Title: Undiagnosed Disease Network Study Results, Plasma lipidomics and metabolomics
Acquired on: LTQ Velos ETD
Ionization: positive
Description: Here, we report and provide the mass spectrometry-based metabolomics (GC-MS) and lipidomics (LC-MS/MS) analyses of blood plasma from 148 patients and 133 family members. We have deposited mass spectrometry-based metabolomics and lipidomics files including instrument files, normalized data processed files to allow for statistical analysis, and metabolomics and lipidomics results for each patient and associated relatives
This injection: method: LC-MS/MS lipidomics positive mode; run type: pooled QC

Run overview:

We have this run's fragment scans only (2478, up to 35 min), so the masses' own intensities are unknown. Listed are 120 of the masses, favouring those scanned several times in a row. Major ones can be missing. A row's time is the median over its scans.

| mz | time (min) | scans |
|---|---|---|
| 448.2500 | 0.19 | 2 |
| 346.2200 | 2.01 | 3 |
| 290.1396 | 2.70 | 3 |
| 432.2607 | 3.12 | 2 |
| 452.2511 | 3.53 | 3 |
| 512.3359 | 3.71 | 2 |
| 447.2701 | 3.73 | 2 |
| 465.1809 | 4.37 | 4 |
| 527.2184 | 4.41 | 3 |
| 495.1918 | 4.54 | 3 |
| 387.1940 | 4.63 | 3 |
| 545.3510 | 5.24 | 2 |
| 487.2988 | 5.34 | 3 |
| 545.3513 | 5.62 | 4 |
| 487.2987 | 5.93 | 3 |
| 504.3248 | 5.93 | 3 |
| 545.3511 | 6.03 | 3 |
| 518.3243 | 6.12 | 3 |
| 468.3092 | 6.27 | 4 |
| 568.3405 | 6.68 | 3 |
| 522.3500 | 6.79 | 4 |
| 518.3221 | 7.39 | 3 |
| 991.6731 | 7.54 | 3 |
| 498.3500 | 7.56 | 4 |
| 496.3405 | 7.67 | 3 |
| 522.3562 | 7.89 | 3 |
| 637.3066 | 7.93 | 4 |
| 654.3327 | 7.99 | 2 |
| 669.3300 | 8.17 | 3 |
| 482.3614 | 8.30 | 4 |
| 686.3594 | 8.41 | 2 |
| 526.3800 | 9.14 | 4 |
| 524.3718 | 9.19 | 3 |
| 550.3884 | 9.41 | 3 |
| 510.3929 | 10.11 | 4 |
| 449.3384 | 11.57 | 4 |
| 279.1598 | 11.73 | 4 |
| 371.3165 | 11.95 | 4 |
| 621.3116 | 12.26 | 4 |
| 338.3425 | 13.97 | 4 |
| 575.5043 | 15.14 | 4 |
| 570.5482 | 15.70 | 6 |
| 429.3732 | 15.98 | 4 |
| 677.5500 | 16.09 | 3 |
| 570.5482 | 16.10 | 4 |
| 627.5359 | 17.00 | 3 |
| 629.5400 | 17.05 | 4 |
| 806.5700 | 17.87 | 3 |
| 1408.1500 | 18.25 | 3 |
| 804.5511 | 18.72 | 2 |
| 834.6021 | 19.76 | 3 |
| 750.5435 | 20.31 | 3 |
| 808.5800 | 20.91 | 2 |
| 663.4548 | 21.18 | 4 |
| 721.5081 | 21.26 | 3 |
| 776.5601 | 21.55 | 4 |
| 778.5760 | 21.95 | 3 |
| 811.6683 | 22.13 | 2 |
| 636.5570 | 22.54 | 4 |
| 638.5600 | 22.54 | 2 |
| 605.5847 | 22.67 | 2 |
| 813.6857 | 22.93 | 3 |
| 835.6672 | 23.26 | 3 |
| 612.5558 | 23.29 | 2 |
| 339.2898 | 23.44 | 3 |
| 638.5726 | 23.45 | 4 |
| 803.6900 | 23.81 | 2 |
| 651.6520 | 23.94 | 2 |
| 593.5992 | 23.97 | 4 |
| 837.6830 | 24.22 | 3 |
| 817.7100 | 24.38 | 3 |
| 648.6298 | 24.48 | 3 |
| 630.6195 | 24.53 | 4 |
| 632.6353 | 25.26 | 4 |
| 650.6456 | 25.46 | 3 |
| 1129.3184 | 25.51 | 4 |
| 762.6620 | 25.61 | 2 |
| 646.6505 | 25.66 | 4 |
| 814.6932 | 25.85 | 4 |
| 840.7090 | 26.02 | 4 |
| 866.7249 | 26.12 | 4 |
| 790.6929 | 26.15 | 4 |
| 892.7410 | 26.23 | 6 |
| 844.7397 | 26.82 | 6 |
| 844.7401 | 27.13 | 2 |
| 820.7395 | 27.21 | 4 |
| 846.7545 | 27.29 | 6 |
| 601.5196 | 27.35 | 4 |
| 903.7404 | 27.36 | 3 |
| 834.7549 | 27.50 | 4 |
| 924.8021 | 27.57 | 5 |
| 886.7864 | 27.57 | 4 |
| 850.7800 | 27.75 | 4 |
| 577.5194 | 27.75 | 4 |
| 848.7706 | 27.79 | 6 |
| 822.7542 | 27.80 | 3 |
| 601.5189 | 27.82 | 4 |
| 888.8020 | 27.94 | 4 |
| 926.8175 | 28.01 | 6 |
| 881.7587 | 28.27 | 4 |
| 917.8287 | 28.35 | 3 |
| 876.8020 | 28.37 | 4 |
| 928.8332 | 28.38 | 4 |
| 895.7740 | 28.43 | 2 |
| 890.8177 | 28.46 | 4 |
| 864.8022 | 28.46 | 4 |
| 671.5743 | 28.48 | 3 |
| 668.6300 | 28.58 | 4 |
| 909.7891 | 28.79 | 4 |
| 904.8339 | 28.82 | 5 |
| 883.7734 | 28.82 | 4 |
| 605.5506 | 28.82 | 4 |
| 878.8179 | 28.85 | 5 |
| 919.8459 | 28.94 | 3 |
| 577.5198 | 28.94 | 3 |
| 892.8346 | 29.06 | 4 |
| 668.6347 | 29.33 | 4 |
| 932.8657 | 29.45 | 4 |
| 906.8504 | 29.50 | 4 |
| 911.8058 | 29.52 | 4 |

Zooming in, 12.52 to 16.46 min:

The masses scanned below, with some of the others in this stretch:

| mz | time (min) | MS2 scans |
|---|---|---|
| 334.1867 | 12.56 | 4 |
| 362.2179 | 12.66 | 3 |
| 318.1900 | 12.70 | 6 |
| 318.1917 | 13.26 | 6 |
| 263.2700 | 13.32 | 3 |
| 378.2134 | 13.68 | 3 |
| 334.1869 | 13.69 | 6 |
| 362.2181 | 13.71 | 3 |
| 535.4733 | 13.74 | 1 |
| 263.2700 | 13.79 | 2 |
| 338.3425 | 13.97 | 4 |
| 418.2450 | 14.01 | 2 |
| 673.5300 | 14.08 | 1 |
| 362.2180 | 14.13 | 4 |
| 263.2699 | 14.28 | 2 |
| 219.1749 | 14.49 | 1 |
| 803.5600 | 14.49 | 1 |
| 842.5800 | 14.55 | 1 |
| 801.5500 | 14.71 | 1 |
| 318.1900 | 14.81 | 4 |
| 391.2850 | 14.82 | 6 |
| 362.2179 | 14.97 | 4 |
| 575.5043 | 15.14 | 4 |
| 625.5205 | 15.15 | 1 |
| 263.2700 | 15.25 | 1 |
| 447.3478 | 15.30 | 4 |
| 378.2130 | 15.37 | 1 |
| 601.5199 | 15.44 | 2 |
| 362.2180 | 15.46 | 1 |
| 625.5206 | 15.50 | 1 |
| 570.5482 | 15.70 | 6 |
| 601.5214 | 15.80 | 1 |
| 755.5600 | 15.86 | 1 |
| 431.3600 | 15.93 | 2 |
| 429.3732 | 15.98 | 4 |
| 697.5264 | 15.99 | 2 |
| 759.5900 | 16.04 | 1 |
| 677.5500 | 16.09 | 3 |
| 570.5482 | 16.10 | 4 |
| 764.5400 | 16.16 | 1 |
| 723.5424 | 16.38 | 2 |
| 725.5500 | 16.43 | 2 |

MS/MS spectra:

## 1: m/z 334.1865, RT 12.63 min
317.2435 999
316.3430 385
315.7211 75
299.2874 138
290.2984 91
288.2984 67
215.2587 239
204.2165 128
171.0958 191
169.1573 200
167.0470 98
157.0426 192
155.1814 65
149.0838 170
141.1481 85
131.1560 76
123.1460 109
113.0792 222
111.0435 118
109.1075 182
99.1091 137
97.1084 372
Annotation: Tentative composition C15H28NO7+. A better scan would help confirm this. Much of the strong signal is not assigned to this ion.

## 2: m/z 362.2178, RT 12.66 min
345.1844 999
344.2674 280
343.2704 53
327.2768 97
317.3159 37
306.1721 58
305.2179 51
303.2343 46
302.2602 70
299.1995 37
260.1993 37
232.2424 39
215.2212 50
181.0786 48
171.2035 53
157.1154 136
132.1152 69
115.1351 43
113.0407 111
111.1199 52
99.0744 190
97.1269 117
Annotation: The ion is C17H32NO7+. A better scan would help confirm this.

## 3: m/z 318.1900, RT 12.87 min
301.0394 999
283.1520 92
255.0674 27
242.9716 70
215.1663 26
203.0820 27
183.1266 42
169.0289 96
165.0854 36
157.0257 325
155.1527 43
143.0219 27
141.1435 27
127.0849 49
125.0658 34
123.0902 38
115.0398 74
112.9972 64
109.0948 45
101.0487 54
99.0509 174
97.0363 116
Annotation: The ion is C15H28NO6+. A better scan would help confirm this. Much of the strong signal is not assigned to this ion.

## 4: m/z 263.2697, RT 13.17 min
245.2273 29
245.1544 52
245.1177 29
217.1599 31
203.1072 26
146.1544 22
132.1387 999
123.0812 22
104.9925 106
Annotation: Tentative composition C14H35N2O2+.
Peak formulas, by exact mass:
- m/z 132.1387 C7H18NO+ (C7H17NO lost)

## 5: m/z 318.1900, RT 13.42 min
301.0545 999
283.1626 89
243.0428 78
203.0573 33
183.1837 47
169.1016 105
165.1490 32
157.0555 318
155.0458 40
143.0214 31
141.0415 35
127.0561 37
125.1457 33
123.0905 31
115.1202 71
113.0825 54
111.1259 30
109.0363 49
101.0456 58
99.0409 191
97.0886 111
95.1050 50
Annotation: The ion is C15H28NO6+. A better scan would help confirm this. Much of the strong signal is not assigned to this ion.

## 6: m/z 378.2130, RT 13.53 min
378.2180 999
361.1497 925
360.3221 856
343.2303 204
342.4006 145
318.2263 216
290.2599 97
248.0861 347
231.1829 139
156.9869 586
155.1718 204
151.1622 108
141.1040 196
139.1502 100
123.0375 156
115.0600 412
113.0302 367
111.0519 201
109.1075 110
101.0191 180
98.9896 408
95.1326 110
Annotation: Tentative composition C17H32NO8+. A better scan would help confirm this.

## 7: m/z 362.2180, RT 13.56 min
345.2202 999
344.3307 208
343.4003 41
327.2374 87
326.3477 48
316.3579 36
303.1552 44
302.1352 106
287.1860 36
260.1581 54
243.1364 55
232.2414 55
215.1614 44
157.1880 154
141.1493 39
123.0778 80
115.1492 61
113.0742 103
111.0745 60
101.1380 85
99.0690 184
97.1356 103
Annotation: The ion is C17H32NO7+. A better scan would help confirm this.

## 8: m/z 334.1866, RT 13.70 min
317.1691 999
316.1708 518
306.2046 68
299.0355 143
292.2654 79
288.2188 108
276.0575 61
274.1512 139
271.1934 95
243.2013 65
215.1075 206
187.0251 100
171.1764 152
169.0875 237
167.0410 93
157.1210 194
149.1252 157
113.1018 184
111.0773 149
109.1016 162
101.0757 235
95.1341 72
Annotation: The ion is C15H28NO7+. A better scan would help confirm this.

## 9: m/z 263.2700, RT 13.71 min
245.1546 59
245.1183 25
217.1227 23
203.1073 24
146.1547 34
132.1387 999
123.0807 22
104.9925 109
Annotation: Tentative composition C14H35N2O2+.
Peak formulas, by exact mass:
- m/z 132.1387 C7H18NO+ (C7H17NO lost)

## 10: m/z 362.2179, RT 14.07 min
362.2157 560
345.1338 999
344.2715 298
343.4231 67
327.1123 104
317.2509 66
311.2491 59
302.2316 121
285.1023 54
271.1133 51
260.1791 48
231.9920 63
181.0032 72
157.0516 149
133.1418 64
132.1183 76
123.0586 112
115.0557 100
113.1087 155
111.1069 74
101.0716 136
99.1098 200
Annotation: The ion is C17H32NO7+. A better scan would help confirm this.

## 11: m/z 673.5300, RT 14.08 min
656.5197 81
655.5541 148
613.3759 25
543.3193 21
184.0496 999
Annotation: Probably SM 32:2;O2, C37H73N2O6P, as [M+H]+. A better scan would help confirm this.

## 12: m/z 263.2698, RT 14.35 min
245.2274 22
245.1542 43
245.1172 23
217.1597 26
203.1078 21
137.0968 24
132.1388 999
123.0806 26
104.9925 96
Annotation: Tentative composition C14H35N2O2+.
Peak formulas, by exact mass:
- m/z 132.1388 C7H18NO+ (C7H17NO lost)

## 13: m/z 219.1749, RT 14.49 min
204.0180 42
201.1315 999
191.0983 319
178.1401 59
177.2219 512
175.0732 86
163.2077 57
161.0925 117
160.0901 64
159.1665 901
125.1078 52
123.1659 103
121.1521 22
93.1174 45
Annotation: Tentative composition C15H23O+. A better scan would help confirm this. Much of the strong signal is not assigned to this ion.

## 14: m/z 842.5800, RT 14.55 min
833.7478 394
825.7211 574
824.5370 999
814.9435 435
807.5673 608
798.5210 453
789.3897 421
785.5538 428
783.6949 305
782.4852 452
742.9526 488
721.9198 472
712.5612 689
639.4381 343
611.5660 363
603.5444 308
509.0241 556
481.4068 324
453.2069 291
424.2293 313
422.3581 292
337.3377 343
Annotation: Tentative composition C50H76N5O6+. Another ion of the same compound would help confirm this.

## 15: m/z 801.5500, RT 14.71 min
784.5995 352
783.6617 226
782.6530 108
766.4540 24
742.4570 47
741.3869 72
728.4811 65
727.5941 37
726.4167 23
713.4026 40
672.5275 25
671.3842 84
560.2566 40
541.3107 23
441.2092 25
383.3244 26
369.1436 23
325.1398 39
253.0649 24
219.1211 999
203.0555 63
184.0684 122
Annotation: [M+NH4]+ of C48H69N3O6; a weak lead is Irganox 3114, CC(C)(C)c1cc(Cn2c(=O)n(Cc3cc(C(C)(C)C)c(O)c(C(C)(C)C)c3)c(=O)n(Cc3cc(C(C)(C)C)c(O)c(C(C)(C)C)c3)c2=O)cc(C(C)(C)C)c1O or something close to it. A better scan would help confirm this.
Peak formulas, by exact mass:
- m/z 203.0555 C8H11O6+
Structure candidates for C48H69N3O6 [M+NH4]+, most likely first:
- Irganox 3114, CC(C)(C)c1cc(Cn2c(=O)n(Cc3cc(C(C)(C)C)c(O)c(C(C)(C)C)c3)c(=O)n(Cc3cc(C(C)(C)C)c(O)c(C(C)(C)C)c3)c2=O)cc(C(C)(C)C)c1O (28%)
- not listed (72%)

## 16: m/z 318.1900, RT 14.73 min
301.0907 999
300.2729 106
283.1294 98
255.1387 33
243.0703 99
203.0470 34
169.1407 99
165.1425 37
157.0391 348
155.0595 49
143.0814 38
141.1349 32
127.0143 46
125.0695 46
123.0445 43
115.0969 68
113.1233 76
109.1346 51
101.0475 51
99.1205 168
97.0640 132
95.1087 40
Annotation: The ion is C15H28NO6+. A better scan would help confirm this. Much of the strong signal is not assigned to this ion.

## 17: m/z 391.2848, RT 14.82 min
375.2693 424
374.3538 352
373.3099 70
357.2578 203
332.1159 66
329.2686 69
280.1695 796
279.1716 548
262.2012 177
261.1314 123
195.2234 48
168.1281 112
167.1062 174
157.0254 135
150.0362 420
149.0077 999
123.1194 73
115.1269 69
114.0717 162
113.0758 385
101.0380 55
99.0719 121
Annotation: Tentative composition C24H39O4+. Much of the strong signal is not assigned to this ion.

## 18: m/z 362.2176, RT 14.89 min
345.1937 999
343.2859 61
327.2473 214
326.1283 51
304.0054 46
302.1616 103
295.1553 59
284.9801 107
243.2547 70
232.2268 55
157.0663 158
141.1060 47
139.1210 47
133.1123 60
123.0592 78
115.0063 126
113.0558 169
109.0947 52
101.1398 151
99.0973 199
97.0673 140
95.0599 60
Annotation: The ion is C17H32NO7+. A better scan would help confirm this.

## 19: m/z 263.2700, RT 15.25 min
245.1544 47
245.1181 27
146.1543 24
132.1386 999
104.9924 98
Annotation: Tentative composition C14H35N2O2+.
Peak formulas, by exact mass:
- m/z 132.1386 C7H18NO+ (C7H17NO lost)

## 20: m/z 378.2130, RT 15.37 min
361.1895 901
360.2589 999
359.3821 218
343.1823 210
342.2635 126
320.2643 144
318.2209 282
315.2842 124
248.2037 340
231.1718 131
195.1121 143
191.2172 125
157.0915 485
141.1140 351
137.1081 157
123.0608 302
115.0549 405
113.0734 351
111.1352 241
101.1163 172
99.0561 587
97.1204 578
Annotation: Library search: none. No confident formula. By mass alone: 137.1081 C8H13N2+, 115.0549 C9H7+, 99.0561 C4H7N2O+.

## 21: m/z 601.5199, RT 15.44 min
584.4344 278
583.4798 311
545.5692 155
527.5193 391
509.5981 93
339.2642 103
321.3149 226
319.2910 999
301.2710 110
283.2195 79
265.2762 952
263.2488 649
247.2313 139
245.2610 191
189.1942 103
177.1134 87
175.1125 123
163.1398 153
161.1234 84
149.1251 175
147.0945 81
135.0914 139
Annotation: Tentative composition C39H69O4+. A better scan would help confirm this.

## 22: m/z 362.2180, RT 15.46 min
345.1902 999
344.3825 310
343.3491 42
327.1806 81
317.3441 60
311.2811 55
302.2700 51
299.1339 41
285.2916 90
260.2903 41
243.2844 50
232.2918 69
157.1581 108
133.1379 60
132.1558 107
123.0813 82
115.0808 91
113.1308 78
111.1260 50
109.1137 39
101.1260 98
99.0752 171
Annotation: C17H32NO7+; most likely C17H28O7 as [M+NH4]+. No structure assigned. A better scan would help confirm this.
Peak formulas, by exact mass:
- m/z 345.1902 C17H29O7+ (NH3 lost)
- m/z 327.1806 C17H27O6+ (H2O + NH3 lost)
- m/z 157.1581 C10H21O+
- m/z 123.0813 C8H11O+

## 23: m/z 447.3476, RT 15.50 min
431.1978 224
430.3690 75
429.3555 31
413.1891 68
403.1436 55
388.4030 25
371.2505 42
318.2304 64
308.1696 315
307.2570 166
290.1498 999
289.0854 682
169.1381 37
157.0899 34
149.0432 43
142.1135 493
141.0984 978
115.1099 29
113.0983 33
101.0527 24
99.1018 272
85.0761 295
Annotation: Tentative composition C28H47O4+. A better scan would help confirm this. Much of the strong signal is not assigned to this ion.

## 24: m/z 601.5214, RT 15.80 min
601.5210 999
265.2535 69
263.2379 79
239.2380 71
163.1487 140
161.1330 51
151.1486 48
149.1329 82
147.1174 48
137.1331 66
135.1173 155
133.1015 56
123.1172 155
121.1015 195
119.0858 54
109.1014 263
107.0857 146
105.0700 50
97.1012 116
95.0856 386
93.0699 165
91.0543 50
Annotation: C39H69O4+; most likely C39H70O5 as [M+H-H2O]+. No structure assigned.
Peak formulas, by exact mass:
- m/z 601.5210 C39H69O4+ (precursor)
- m/z 265.2535 C18H33O+
- m/z 263.2379 C18H31O+
- m/z 239.2380 C16H31O+
- m/z 163.1487 C12H19+
- m/z 161.1330 C12H17+
- m/z 151.1486 C11H19+
- m/z 149.1329 C11H17+
- m/z 147.1174 C11H15+
- m/z 137.1331 C10H17+
- m/z 135.1173 C10H15+
- m/z 133.1015 C10H13+
- m/z 123.1172 C9H15+
- m/z 121.1015 C9H13+
- m/z 119.0858 C9H11+
- m/z 109.1014 C8H13+
- m/z 107.0857 C8H11+
- m/z 105.0700 C8H9+
- m/z 97.1012 C7H13+
- m/z 95.0856 C7H11+
- m/z 93.0699 C7H9+
- m/z 91.0543 C7H7+

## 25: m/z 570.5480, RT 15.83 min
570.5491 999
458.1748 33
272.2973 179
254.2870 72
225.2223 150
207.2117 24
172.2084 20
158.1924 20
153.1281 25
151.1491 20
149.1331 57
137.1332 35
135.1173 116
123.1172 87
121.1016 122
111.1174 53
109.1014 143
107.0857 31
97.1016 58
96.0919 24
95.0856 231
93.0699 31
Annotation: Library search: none. No confident formula. By mass alone: 153.1281 C10H17O+, 151.1491 C11H19+, 149.1331 C11H17+, 137.1332 C10H17+, 135.1173 C10H15+, 123.1172 C9H15+, 121.1016 C9H13+, 111.1174 C8H15+, 109.1014 C8H13+, 107.0857 C8H11+, 97.1016 C7H13+, 95.0856 C7H11+, 93.0699 C7H9+.

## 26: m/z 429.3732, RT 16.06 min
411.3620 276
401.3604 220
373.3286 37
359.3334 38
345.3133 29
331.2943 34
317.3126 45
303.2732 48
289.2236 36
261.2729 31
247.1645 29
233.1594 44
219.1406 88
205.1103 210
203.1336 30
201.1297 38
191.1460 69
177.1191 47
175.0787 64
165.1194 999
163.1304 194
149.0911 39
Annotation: Tentative composition C29H49O2+. Much of the strong signal is not assigned to this ion.

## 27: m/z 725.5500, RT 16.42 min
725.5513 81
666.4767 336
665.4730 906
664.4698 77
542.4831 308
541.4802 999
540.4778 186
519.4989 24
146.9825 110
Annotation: Tentative composition C39H77N2NaO6P+. What was isolated is the M+2 isotope of that ion.

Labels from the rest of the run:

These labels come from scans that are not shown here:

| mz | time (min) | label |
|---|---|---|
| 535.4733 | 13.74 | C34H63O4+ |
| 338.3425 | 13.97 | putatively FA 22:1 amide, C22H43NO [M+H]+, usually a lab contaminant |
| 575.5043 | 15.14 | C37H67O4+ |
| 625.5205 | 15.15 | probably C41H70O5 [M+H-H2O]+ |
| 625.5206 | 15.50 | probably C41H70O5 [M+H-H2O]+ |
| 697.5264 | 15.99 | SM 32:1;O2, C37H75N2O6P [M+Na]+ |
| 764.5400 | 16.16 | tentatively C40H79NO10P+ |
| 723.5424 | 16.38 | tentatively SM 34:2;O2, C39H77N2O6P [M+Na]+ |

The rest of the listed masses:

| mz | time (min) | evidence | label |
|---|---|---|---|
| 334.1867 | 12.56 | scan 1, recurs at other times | tentatively C15H28NO7+ (the spectrum may be mixed) (perhaps background, or a peak's tail) |
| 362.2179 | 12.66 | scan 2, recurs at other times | probably C17H32NO7+ (perhaps background, or a peak's tail) |
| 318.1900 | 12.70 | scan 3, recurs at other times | probably C15H28NO6+ (the spectrum may be mixed) (perhaps background, or a peak's tail) |
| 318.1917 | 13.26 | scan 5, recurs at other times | probably C15H28NO6+ (the spectrum may be mixed) (perhaps background, or a peak's tail) |
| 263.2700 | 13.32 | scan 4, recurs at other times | tentatively C14H35N2O2+ (perhaps background, or a peak's tail) |
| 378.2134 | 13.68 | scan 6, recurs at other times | tentatively C17H32NO8+ (perhaps background, or a peak's tail) |
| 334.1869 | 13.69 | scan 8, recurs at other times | probably C15H28NO7+ (perhaps background, or a peak's tail) |
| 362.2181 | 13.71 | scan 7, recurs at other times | probably C17H32NO7+ (perhaps background, or a peak's tail) |
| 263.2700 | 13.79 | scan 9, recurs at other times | tentatively C14H35N2O2+ (perhaps background, or a peak's tail) |
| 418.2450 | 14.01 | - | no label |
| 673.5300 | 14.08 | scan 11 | likely SM 32:2;O2, C37H73N2O6P [M+H]+ |
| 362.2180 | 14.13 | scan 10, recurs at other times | probably C17H32NO7+ (perhaps background, or a peak's tail) |
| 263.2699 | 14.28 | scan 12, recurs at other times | tentatively C14H35N2O2+ (perhaps background, or a peak's tail) |
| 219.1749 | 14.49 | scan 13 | tentatively C15H23O+ (the spectrum may be mixed) |
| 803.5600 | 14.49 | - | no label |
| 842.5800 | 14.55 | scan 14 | tentatively C50H76N5O6+ |
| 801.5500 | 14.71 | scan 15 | tentatively Irganox 3114 or an isomer, C48H69N3O6 [M+NH4]+, usually a lab contaminant |
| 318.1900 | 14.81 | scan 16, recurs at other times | probably C15H28NO6+ (the spectrum may be mixed) (perhaps background, or a peak's tail) |
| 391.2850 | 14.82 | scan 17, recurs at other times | tentatively C24H39O4+ (the spectrum may be mixed) (perhaps background, or a peak's tail) |
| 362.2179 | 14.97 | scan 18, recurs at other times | probably C17H32NO7+ (perhaps background, or a peak's tail) |
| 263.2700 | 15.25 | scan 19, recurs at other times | tentatively C14H35N2O2+ (perhaps background, or a peak's tail) |
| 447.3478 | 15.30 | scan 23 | tentatively C28H47O4+ (the spectrum may be mixed) |
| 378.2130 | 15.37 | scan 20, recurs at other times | no label (perhaps background, or a peak's tail) |
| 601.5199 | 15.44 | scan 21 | tentatively C39H69O4+ |
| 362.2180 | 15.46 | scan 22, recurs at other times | probably C17H28O7 [M+NH4]+ (perhaps background, or a peak's tail) |
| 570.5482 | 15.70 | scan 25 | no label |
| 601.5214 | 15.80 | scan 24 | probably C39H70O5 [M+H-H2O]+ |
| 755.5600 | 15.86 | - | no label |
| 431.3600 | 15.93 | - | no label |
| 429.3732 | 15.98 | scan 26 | tentatively C29H49O2+ (the spectrum may be mixed) |
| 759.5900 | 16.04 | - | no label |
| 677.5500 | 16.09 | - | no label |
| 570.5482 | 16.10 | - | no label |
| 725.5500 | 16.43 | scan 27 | perhaps an isotope peak of C39H77N2NaO6P+ |